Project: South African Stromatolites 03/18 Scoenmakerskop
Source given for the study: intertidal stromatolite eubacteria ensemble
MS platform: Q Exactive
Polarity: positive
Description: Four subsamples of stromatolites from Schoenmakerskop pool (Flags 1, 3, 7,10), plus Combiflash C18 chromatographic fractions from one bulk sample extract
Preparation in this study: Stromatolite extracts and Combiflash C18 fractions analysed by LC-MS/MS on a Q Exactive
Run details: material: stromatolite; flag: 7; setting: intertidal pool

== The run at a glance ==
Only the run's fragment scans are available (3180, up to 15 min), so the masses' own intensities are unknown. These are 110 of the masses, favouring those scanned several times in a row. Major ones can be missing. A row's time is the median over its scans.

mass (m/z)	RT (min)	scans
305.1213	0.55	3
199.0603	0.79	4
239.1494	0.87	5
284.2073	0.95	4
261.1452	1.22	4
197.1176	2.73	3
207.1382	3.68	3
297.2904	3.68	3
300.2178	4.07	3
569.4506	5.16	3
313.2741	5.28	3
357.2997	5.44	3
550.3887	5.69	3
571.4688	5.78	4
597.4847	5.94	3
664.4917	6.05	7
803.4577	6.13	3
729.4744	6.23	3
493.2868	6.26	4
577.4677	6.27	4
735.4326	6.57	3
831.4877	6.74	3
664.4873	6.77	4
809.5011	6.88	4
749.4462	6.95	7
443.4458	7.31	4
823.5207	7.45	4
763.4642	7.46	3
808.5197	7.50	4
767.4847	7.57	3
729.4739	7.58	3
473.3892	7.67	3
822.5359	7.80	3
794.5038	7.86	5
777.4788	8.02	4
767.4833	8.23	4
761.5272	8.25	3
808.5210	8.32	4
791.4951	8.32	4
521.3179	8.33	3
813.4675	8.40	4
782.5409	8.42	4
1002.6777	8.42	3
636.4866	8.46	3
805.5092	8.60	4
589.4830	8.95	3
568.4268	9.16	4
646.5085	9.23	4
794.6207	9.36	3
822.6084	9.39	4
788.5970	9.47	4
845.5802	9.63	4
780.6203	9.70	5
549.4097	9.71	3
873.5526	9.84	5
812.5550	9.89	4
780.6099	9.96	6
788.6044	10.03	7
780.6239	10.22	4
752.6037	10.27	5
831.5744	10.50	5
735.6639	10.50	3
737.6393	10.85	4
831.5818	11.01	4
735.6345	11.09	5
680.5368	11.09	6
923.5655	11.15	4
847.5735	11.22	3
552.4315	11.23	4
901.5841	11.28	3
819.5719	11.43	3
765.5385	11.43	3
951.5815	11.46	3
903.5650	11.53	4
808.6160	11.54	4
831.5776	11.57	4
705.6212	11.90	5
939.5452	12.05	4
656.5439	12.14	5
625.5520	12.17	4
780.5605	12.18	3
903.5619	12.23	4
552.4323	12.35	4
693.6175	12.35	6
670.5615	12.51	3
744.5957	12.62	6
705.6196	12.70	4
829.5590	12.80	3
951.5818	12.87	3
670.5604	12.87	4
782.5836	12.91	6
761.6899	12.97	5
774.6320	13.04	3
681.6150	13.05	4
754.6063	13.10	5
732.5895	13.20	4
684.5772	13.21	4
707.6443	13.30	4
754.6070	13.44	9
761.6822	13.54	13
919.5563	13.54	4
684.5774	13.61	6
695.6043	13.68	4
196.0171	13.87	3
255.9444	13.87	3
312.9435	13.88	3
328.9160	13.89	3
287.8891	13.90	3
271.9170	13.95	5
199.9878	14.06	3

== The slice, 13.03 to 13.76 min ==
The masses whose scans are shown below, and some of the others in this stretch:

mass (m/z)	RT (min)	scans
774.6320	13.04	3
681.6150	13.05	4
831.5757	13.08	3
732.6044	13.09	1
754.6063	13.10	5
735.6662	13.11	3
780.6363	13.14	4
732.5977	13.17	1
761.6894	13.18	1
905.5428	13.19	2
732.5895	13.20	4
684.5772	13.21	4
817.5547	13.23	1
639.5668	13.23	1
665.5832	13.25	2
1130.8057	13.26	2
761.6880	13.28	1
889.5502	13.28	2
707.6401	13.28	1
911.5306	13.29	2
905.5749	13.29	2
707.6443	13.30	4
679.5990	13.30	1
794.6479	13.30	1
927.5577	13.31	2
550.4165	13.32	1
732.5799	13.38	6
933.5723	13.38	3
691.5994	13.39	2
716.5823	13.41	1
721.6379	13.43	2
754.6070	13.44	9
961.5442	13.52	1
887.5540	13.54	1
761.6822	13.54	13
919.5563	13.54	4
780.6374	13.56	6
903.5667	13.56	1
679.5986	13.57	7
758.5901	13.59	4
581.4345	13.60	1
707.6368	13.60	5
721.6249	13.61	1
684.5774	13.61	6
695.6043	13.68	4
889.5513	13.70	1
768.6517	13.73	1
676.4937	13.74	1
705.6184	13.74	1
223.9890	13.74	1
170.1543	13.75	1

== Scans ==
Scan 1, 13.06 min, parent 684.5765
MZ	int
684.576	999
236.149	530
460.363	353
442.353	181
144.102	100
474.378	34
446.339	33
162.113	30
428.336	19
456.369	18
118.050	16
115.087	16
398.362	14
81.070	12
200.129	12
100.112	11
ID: DGTS 30:0, C40H77NO7, [M+H]+; DGTS or DGTA betaine lipid by its class-specific fragments.
Assigned peaks:
- 684.576 = C40H78NO7+ (precursor)
- 474.378 = C26H52NO6+
- 460.363 = C25H50NO6+
- 442.353 = C25H48NO5+
- 236.149 = C10H22NO5+
- 162.113 = C7H16NO3+
- 144.102 = C7H14NO2+

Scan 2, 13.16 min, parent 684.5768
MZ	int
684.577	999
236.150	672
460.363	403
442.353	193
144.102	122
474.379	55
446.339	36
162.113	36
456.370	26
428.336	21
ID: DGTS or DGTA betaine lipid; DGTS 30:0; C40H77NO7; [M+H]+. Only the total of carbons and double bonds is known.
Assigned peaks:
- 684.577 = C40H78NO7+ (precursor)
- 474.379 = C26H52NO6+
- 460.363 = C25H50NO6+
- 442.353 = C25H48NO5+
- 236.150 = C10H22NO5+
- 162.113 = C7H16NO3+
- 144.102 = C7H14NO2+

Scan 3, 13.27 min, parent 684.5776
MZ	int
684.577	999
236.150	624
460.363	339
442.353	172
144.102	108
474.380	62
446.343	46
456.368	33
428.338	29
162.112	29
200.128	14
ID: Fragments are those of a DGTS or DGTA betaine lipid. Mass fits DGTS 30:0, C40H77NO7, as [M+H]+.
Assigned peaks:
- 684.577 = C40H78NO7+ (precursor)
- 474.380 = C26H52NO6+
- 460.363 = C25H50NO6+
- 456.368 = C26H50NO5+
- 442.353 = C25H48NO5+
- 428.338 = C24H46NO5+
- 236.150 = C10H22NO5+
- 162.112 = C7H16NO3+
- 144.102 = C7H14NO2+

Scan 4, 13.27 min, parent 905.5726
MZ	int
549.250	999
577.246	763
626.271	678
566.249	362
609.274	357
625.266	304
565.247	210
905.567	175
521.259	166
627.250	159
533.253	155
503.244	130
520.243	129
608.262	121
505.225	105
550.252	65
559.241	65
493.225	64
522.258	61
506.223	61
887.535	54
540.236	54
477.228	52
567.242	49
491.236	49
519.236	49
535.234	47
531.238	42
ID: Tentative composition C55H75N4O7+. What was isolated is the M+2 isotope of that ion.

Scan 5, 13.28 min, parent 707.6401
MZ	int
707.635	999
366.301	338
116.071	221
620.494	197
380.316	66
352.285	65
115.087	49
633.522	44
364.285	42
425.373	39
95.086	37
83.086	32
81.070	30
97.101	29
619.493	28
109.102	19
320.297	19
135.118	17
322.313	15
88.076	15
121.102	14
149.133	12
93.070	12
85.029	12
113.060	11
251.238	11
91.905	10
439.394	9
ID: By mass alone: 135.118 C10H15+, 116.071 C5H10NO2+, 115.087 C5H11N2O+, 109.102 C8H13+, 97.101 C7H13+, 95.086 C7H11+, 83.086 C6H11+, 81.070 C6H9+.

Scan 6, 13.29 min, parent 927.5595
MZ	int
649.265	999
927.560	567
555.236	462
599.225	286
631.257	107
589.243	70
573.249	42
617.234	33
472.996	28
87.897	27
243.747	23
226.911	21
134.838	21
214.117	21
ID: Tentative composition C55H76N4NaO7+. This ion alone may not settle the call.
Assigned peaks:
- 927.560 = C55H76N4NaO7+ (precursor)
- 631.257 = C37H38NNaO7+•
- 599.225 = C34H32N4NaO5+

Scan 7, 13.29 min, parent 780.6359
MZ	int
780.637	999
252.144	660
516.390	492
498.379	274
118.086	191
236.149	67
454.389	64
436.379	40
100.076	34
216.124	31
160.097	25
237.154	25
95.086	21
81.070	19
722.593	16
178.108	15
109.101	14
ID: Tentative composition C46H86NO8+.
Assigned peaks:
- 780.637 = C46H86NO8+ (precursor)
- 516.390 = C28H54NO7+
- 498.379 = C28H52NO6+
- 454.389 = C27H52NO4+
- 436.379 = C27H50NO3+
- 252.144 = C10H22NO6+
- 236.149 = C10H22NO5+
- 216.124 = C10H18NO4+
- 118.086 = C5H12NO2+
- 100.076 = C5H10NO+

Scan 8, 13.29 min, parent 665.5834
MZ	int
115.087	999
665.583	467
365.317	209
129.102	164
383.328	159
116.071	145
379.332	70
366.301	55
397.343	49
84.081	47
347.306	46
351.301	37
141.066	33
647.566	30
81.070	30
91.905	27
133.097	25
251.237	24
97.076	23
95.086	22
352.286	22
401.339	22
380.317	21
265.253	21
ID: C40H77N2O5+; most likely C40H76N2O5 as [M+H]+. No structure assigned. Class: Carboxylic acids and derivatives.
Possible structures for C40H76N2O5 [M+H]+ (probability):
- CCCCCCCCC=CCCCCCCCC(=O)OC(CCCCCCCC)CCCCCCCC(=O)NC(CCCN)C(=O)O 7%
- CCCCCCCCCCCCCC(CC(=O)NC(CCCN)C(=O)O)OC(=O)CCCCCCCCCC1CC1CCCCCC 6%
- CCCCCCCCC=CCCCCCCCC(=O)OC(CCCCCCCCCCCCCC)CC(=O)NC(CCCN)C(=O)O (in silico) 6%
- none of these 81%
Assigned peaks:
- 665.583 = C40H77N2O5+ (precursor)
- 397.343 = C23H45N2O3+
- 383.328 = C22H43N2O3+
- 379.332 = C23H43N2O2+
- 366.301 = C22H40NO3+
- 365.317 = C22H41N2O2+
- 347.306 = C22H39N2O+
- 129.102 = C6H13N2O+
- 116.071 = C5H10NO2+
- 115.087 = C5H11N2O+
- 84.081 = C5H10N+

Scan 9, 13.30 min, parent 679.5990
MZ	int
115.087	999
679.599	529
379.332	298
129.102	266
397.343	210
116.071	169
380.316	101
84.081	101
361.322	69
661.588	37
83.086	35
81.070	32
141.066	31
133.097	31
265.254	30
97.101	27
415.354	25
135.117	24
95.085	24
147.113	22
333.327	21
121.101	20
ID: C41H79N2O5+; most likely C41H78N2O5 as [M+H]+. No structure assigned.
Possible structures for C41H78N2O5 [M+H]+ (probability):
- CCCCCCCCC=CCCCCCCCC(=O)OC(CCCCCCCCCCCCCCC)CC(=O)NC(CCCN)C(=O)O (in silico) 10%
- CCCCCCCCC=CCCCCCCCC(=O)OC(CCCCCCCCC)CCCCCCCC(=O)NC(CCCN)C(=O)O 10%
- none of these 80%
Assigned peaks:
- 679.599 = C41H79N2O5+ (precursor)
- 397.343 = C23H45N2O3+
- 380.316 = C23H42NO3+
- 379.332 = C23H43N2O2+
- 361.322 = C23H41N2O+
- 129.102 = C6H13N2O+
- 116.071 = C5H10NO2+
- 115.087 = C5H11N2O+
- 84.081 = C5H10N+

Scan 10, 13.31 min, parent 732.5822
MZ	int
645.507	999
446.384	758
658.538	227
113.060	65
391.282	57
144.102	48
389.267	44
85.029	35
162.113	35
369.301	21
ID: C44H78NO7+ fits the precursor's mass; [M+H]+ of C44H77NO7. Structure not assigned.
Assigned peaks:
- 658.538 = C41H72NO5+ loss of C3H6O2
- 645.507 = C40H69O6+ loss of C4H9NO
- 446.384 = C25H52NO5+
- 144.102 = C7H14NO2+
- 113.060 = C6H9O2+

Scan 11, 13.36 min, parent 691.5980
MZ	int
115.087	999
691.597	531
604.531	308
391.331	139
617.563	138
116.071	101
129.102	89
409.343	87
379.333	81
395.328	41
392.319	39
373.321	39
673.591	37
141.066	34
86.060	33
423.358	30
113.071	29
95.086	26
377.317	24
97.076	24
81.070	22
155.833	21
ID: Tentatively CCCCCCCCC=CCCCCCCCC(=O)OC(C=CCCCCCCCCC)CCCCCCC(=O)NC(CCCN)C(=O)O or a related isomer (C42H78N2O5, [M+H]+).
Possible structures for C42H78N2O5 [M+H]+ (probability):
- CCCCCCCCC=CCCCCCCCC(=O)OC(C=CCCCCCCCCC)CCCCCCC(=O)NC(CCCN)C(=O)O 39%
- CCCCCCCCC=CC(CCCCCCC(=O)NC(CCCN)C(=O)O)OC(=O)CCCCCCCC=CCCCCCCCCC 5%
- none of these 56%
Assigned peaks:
- 691.597 = C42H79N2O5+ (precursor)
- 617.563 = C39H73N2O3+ loss of C3H6O2
- 604.531 = C38H70NO4+ loss of C4H9NO
- 409.343 = C24H45N2O3+
- 395.328 = C23H43N2O3+
- 391.331 = C24H43N2O2+
- 379.333 = C23H43N2O2+
- 129.102 = C6H13N2O+
- 116.071 = C5H10NO2+
- 115.087 = C5H11N2O+

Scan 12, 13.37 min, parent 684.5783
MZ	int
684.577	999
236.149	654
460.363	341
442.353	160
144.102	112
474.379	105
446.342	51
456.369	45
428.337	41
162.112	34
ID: [M+H]+ of DGTS 30:0, C40H77NO7 (rule-based lipid annotation).
Assigned peaks:
- 684.577 = C40H78NO7+ (precursor)
- 474.379 = C26H52NO6+
- 460.363 = C25H50NO6+
- 456.369 = C26H50NO5+
- 442.353 = C25H48NO5+
- 428.337 = C24H46NO5+
- 236.149 = C10H22NO5+
- 162.112 = C7H16NO3+
- 144.102 = C7H14NO2+

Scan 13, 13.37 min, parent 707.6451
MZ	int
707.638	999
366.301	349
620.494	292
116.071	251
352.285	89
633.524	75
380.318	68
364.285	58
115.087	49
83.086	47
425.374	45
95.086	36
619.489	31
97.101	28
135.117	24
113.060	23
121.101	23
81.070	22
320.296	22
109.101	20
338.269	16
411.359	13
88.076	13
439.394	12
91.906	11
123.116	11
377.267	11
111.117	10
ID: By mass alone: 135.117 C10H15+, 121.101 C9H13+, 116.071 C5H10NO2+, 115.087 C5H11N2O+, 113.060 C6H9O2+, 109.101 C8H13+, 97.101 C7H13+, 95.086 C7H11+, 83.086 C6H11+, 81.070 C6H9+.

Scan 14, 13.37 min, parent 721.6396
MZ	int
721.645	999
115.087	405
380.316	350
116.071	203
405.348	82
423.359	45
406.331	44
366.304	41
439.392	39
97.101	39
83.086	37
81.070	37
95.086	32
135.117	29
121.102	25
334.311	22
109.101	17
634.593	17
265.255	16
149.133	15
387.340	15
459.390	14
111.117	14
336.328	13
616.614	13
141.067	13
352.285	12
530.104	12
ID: By mass alone: 135.117 C10H15+, 121.102 C9H13+, 116.071 C5H10NO2+, 115.087 C5H11N2O+, 97.101 C7H13+, 95.086 C7H11+, 83.086 C6H11+, 81.070 C6H9+.

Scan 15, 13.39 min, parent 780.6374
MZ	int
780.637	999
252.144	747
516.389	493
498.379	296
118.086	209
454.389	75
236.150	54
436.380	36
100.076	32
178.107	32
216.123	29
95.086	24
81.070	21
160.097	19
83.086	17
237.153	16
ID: Tentative composition C46H86NO8+.
Assigned peaks:
- 780.637 = C46H86NO8+ (precursor)
- 516.389 = C28H54NO7+
- 498.379 = C28H52NO6+
- 454.389 = C27H52NO4+
- 436.380 = C27H50NO3+
- 252.144 = C10H22NO6+
- 236.150 = C10H22NO5+
- 178.107 = C7H16NO4+
- 118.086 = C5H12NO2+
- 100.076 = C5H10NO+

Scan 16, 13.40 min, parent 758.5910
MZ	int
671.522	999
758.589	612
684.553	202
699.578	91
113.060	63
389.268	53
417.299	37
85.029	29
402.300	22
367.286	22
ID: Tentative composition C44H81NNaO7+. This ion alone may not settle the call.
Assigned peaks:
- 758.589 = C44H81NNaO7+ (precursor)
- 684.553 = C41H75NNaO5+ loss of C3H6O2
- 113.060 = C6H9O2+

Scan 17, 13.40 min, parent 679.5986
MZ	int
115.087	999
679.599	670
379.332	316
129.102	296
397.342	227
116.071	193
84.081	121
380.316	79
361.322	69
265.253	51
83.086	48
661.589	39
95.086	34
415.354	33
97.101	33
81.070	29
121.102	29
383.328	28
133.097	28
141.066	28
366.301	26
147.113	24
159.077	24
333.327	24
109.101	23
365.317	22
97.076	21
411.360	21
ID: C41H79N2O5+; most likely C41H78N2O5 as [M+H]+. No structure assigned.
Possible structures for C41H78N2O5 [M+H]+ (probability):
- CCCCCCCCC=CCCCCCCCC(=O)OC(CCCCCCCCCCCCCCC)CC(=O)NC(CCCN)C(=O)O (in silico) 10%
- CCCCCCCCC=CCCCCCCCC(=O)OC(CCCCCCCCC)CCCCCCCC(=O)NC(CCCN)C(=O)O 10%
- none of these 80%
Assigned peaks:
- 679.599 = C41H79N2O5+ (precursor)
- 397.342 = C23H45N2O3+
- 380.316 = C23H42NO3+
- 379.332 = C23H43N2O2+
- 361.322 = C23H41N2O+
- 265.253 = C18H33O+
- 129.102 = C6H13N2O+
- 116.071 = C5H10NO2+
- 115.087 = C5H11N2O+
- 84.081 = C5H10N+
- 83.086 = C6H11+

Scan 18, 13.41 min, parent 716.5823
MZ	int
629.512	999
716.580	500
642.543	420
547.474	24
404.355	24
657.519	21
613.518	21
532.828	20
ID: Ranked ion formulas (unconfirmed): C44H78NO6+, score 0.81. Under C44H78NO6+: peaks explained: 642.543 C41H72NO4+, 629.512 C40H69O5+.

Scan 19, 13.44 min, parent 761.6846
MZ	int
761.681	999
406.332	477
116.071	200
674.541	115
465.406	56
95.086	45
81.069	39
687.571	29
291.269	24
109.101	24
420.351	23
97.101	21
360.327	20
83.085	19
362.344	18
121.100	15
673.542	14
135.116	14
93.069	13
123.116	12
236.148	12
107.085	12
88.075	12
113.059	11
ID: By mass alone: 116.071 C5H10NO2+, 109.101 C8H13+, 95.086 C7H11+, 81.069 C6H9+.

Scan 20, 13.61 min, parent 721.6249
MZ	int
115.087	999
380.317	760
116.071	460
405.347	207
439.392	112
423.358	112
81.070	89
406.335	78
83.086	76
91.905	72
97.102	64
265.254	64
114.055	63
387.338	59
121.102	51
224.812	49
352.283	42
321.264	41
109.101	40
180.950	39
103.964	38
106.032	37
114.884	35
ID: By mass alone: 121.102 C9H13+, 116.071 C5H10NO2+, 115.087 C5H11N2O+, 114.055 C5H8NO2+, 97.102 C7H13+, 83.086 C6H11+, 81.070 C6H9+. Ranked ion formulas (unconfirmed): C47H81N2O3+, score 0.20.

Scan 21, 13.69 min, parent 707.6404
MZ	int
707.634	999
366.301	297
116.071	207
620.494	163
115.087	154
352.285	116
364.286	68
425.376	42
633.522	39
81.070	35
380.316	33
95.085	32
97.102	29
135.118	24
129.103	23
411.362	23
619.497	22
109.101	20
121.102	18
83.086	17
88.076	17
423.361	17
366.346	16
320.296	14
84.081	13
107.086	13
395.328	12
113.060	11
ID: By mass alone: 135.118 C10H15+, 129.103 C6H13N2O+, 121.102 C9H13+, 116.071 C5H10NO2+, 115.087 C5H11N2O+, 109.101 C8H13+, 97.102 C7H13+, 95.085 C7H11+, 88.076 C4H10NO+, 83.086 C6H11+, 81.070 C6H9+.

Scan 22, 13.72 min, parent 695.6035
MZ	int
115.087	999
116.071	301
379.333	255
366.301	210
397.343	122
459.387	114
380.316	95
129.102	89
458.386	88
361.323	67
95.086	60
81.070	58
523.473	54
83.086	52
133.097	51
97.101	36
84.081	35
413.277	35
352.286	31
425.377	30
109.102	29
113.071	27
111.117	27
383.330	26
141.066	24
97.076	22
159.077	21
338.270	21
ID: By mass alone: 133.097 C5H13N2O2+, 116.071 C5H10NO2+, 115.087 C5H11N2O+, 95.086 C7H11+, 83.086 C6H11+, 81.070 C6H9+. Ranked ion formulas (unconfirmed): C40H79N4O5+, score 0.10.

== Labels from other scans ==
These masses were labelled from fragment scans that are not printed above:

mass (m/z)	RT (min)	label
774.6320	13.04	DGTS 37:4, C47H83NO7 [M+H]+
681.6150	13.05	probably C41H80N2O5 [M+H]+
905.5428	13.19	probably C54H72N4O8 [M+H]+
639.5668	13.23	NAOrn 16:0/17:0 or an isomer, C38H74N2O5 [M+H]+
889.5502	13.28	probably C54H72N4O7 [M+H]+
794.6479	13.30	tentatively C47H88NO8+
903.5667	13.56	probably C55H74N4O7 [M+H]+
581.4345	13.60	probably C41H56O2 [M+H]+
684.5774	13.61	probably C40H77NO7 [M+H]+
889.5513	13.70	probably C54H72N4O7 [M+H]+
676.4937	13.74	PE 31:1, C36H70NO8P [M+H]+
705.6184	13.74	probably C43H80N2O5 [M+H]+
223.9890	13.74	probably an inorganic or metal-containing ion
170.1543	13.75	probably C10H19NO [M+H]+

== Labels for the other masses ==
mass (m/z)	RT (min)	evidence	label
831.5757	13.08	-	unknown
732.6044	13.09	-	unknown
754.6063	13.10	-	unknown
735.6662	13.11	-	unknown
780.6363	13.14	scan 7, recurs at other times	tentatively C46H86NO8+ (perhaps background, or a peak's tail)
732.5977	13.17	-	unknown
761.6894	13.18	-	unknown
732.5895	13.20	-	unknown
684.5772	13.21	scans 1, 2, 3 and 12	DGTS 30:0, C40H77NO7 [M+H]+
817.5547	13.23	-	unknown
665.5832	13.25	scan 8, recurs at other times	probably C40H76N2O5 [M+H]+ (perhaps background, or a peak's tail)
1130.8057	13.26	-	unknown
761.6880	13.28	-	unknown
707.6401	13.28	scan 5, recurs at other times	unknown (perhaps background, or a peak's tail)
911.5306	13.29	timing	probably [M+Na]+ of the molecule that gives 889.5502 (C54H72N4O7)
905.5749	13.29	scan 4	perhaps an isotope peak of C55H75N4O7+
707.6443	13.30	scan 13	unknown
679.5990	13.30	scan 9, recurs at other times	probably C41H78N2O5 [M+H]+ (perhaps background, or a peak's tail)
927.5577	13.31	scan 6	tentatively C55H76N4NaO7+
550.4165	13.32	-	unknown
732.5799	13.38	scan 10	probably C44H77NO7 [M+H]+
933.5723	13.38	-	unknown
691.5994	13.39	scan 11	tentatively CCCCCCCCC=CCCCCCCCC(=O)OC(C=CCCCCCCCCC)CCCCCCC(=O)NC(CCCN)C(=O)O or an isomer, C42H78N2O5 [M+H]+
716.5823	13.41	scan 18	unknown
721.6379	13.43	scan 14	unknown
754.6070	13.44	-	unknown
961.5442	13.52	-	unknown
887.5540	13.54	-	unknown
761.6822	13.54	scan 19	unknown
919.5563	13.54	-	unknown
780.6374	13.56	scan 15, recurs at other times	tentatively C46H86NO8+ (perhaps background, or a peak's tail)
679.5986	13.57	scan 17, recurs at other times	probably C41H78N2O5 [M+H]+ (perhaps background, or a peak's tail)
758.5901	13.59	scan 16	tentatively C44H81NNaO7+
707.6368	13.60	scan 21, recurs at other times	unknown (perhaps background, or a peak's tail)
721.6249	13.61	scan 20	unknown
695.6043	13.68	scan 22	unknown
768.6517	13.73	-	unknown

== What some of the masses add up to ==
- At 13.28 min, 2 masses probably come from one molecule, C54H72N4O7: 889.5502 [M+H]+ and 911.5306 [M+Na]+.